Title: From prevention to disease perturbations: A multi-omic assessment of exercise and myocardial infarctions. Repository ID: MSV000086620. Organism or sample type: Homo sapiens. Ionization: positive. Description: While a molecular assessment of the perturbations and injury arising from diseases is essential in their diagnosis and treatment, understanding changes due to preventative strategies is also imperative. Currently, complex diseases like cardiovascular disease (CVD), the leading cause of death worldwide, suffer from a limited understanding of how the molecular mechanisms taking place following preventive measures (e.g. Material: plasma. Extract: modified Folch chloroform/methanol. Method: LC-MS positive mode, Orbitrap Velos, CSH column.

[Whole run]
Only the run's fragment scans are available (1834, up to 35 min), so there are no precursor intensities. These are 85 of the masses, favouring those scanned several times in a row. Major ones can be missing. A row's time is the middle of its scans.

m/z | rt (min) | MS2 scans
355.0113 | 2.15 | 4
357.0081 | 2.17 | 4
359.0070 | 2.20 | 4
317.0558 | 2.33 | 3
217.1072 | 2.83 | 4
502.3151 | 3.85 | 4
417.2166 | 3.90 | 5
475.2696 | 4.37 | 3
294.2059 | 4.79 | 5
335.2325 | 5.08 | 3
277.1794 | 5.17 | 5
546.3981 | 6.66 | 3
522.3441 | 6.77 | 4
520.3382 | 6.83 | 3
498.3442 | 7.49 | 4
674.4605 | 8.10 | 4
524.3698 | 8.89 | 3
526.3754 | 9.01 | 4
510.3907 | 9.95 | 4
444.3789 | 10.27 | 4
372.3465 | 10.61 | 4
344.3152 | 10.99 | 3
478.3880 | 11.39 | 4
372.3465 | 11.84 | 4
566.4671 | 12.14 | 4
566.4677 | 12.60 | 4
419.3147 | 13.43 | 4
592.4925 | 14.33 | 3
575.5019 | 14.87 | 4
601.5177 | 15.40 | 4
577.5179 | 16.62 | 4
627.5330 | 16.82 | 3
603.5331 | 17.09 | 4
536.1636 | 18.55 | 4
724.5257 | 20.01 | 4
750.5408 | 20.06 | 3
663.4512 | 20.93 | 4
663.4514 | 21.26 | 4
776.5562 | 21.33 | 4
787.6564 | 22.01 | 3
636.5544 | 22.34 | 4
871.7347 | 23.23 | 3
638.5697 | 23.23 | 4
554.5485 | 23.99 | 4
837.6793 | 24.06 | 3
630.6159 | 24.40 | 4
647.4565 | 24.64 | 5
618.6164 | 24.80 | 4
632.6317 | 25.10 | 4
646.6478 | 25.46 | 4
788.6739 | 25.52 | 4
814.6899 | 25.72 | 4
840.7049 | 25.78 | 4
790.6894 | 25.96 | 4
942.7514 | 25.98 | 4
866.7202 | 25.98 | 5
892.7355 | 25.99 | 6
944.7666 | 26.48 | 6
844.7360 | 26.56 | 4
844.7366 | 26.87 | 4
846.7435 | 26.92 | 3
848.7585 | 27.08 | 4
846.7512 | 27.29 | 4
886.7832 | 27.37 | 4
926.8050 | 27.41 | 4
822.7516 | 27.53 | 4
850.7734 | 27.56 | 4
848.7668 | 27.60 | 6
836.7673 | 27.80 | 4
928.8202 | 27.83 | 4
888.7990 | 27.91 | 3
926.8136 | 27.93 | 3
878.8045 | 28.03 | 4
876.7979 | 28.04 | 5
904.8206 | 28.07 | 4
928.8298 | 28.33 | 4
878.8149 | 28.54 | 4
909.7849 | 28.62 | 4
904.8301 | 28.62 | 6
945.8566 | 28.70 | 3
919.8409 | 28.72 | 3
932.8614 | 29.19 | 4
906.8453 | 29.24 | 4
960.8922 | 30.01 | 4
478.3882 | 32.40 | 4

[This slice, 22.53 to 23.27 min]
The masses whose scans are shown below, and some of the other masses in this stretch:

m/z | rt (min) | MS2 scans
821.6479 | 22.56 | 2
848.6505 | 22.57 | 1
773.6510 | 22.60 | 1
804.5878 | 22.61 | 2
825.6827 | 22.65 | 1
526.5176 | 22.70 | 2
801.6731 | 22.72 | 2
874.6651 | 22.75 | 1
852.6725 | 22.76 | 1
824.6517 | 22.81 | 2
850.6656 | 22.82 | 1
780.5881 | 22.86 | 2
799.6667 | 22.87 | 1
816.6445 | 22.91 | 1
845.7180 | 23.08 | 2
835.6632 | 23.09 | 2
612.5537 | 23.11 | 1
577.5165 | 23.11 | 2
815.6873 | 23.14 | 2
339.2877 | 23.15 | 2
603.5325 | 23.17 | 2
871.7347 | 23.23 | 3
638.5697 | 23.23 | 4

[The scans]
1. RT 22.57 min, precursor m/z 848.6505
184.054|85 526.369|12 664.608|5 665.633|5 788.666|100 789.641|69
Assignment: Likely formula C50H90NO7P ([M+H]+, ion C50H91NO7P+). This scan alone may not settle the call.
Peak formulas, by exact mass: 789.641 C48H88NO5P+•

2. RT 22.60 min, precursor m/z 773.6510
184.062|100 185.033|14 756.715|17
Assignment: Best ion formula, uncertain: C44H90N2O6P+.

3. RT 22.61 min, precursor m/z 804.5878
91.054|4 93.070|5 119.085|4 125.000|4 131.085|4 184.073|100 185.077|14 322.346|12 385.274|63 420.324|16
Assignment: The ion is C47H83NO7P+. Likely class: Glycerophospholipids.
Peak formulas, by exact mass: 420.324 C22H47NO4P+; 385.274 C25H37O3+; 322.346 C22H44N+; 184.073 C5H15NO4P+; 131.085 C10H11+; 125.000 C2H6O4P+; 119.085 C9H11+; 93.070 C7H9+; 91.054 C7H7+

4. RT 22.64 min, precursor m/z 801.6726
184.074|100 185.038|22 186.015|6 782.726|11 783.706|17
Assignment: Best ion formula, uncertain: C46H92N2O6P+. The selected precursor is its M+2 isotope peak.

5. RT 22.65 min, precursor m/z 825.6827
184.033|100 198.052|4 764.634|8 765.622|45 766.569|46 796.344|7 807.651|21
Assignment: The ion is C48H94N2O6P+. This scan alone may not settle the call. Much of the strong signal is not assigned to this ion.

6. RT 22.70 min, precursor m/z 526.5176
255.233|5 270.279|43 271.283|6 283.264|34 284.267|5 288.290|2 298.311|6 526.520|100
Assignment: The ion is C33H68NO3+. This scan alone may not settle the call.
Peak formulas, by exact mass: 526.520 C33H68NO3+ precursor; 298.311 C19H40NO+; 288.290 C17H38NO2+; 283.264 C18H35O2+; 270.279 C17H36NO+; 255.233 C16H31O2+

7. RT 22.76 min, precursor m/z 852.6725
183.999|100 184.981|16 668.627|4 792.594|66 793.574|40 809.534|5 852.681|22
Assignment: Best ion formula, uncertain: C50H93NO7P+. The selected precursor is its M+2 isotope peak.

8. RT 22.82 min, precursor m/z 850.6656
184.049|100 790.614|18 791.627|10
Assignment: Best ion formula, uncertain: C50H93NO7P+. This scan alone may not settle the call.

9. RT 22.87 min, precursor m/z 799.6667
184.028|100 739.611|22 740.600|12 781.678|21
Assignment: Likely formula C46H91N2O6P ([M+H]+, ion C46H92N2O6P+). This scan alone may not settle the call.
Peak formulas, by exact mass: 739.611 C43H84N2O5P+ loss of C3H8O; 184.028 C8H9O3P+•

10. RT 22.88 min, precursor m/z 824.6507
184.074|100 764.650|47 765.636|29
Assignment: ether phosphatidylcholine; PC O-40:4; C48H90NO7P; [M+H]+.
Peak formulas, by exact mass: 765.636 C46H88NO5P+•; 184.074 C5H15NO4P+

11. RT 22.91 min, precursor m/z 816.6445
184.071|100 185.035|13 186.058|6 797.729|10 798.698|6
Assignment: The ion is C46H91NO8P+.

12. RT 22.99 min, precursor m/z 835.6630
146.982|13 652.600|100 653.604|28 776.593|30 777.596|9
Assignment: Likely formula C47H93N2O6P ([M+Na]+, ion C47H93N2NaO6P+). Likely class: Sphingolipids.
Peak formulas, by exact mass: 776.593 C44H84NNaO6P+ loss of C3H9N; 146.982 C2H5NaO4P+

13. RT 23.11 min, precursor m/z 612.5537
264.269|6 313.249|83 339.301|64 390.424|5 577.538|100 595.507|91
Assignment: Best ion formula, uncertain: C37H74NO5+. This scan alone may not settle the call.

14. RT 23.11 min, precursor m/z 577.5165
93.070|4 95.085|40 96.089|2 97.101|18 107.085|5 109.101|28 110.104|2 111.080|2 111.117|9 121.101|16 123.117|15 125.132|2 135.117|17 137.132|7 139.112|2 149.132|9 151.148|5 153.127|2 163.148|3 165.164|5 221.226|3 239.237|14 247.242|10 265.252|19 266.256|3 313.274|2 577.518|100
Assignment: The ion is C37H69O4+. Likely class: Glycerolipids.
Peak formulas, by exact mass: 577.518 C37H69O4+ precursor; 313.274 C19H37O3+; 265.252 C18H33O+; 247.242 C18H31+; 239.237 C16H31O+; 221.226 C16H29+; 165.164 C12H21+; 163.148 C12H19+; 153.127 C10H17O+; 151.148 C11H19+; 149.132 C11H17+; 139.112 C9H15O+; 137.132 C10H17+; 135.117 C10H15+; 125.132 C9H17+; 123.117 C9H15+; 121.101 C9H13+; 111.117 C8H15+; 111.080 C7H11O+; 109.101 C8H13+; 107.085 C8H11+; 97.101 C7H13+; 95.085 C7H11+; 93.070 C7H9+

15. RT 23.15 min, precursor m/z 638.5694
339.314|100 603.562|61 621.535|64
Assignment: The ion is C39H76NO5+. This scan alone may not settle the call.

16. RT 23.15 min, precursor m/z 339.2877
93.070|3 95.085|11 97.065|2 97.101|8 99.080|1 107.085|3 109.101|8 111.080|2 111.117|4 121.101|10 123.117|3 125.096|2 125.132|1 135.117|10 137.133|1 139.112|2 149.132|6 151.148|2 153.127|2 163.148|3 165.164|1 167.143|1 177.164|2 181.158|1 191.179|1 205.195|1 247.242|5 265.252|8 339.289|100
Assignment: The ion is C21H39O3+.
Peak formulas, by exact mass: 339.289 C21H39O3+ precursor; 265.252 C18H33O+ loss of C3H6O2; 247.242 C18H31+ loss of C3H8O3; 205.195 C15H25+; 191.179 C14H23+; 181.158 C12H21O+; 177.164 C13H21+; 167.143 C11H19O+; 165.164 C12H21+; 163.148 C12H19+; 153.127 C10H17O+; 151.148 C11H19+; 149.132 C11H17+; 139.112 C9H15O+; 137.133 C10H17+; 135.117 C10H15+; 125.132 C9H17+; 125.096 C8H13O+; 123.117 C9H15+; 121.101 C9H13+; 111.117 C8H15+; 111.080 C7H11O+; 109.101 C8H13+; 107.085 C8H11+; 99.080 C6H11O+; 97.101 C7H13+; 97.065 C6H9O+; 95.085 C7H11+; 93.070 C7H9+

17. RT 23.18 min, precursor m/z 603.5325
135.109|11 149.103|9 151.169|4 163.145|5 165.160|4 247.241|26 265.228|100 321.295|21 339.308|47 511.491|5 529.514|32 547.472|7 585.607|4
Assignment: Best ion formula, uncertain: C39H71O4+. This scan alone may not settle the call. Much of the strong signal is not assigned to this ion.

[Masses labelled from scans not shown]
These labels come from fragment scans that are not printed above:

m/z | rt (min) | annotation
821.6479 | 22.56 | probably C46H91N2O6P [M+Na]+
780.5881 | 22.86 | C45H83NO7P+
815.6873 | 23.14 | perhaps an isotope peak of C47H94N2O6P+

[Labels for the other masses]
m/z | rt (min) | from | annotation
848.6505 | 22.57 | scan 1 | probably C50H90NO7P [M+H]+
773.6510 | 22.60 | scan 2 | tentatively C44H90N2O6P+
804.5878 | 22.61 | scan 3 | C47H83NO7P+
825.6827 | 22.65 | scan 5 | probably C48H94N2O6P+ (the spectrum may be mixed)
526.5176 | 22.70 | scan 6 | probably C33H68NO3+
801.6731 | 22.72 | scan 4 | perhaps an isotope peak of C46H92N2O6P+
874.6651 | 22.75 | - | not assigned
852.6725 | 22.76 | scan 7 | perhaps an isotope peak of C50H93NO7P+
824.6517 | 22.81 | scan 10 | PC O-40:4, C48H90NO7P [M+H]+
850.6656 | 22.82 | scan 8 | tentatively C50H93NO7P+
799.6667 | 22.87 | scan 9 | probably C46H91N2O6P [M+H]+
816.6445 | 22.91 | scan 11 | probably C46H91NO8P+
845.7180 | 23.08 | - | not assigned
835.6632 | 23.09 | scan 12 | probably C47H93N2O6P [M+Na]+
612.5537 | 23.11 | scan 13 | tentatively C37H74NO5+
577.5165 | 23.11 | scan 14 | C37H69O4+
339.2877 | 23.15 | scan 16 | C21H39O3+
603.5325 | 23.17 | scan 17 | tentatively C39H71O4+ (the spectrum may be mixed)
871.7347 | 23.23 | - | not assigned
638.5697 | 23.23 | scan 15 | probably C39H76NO5+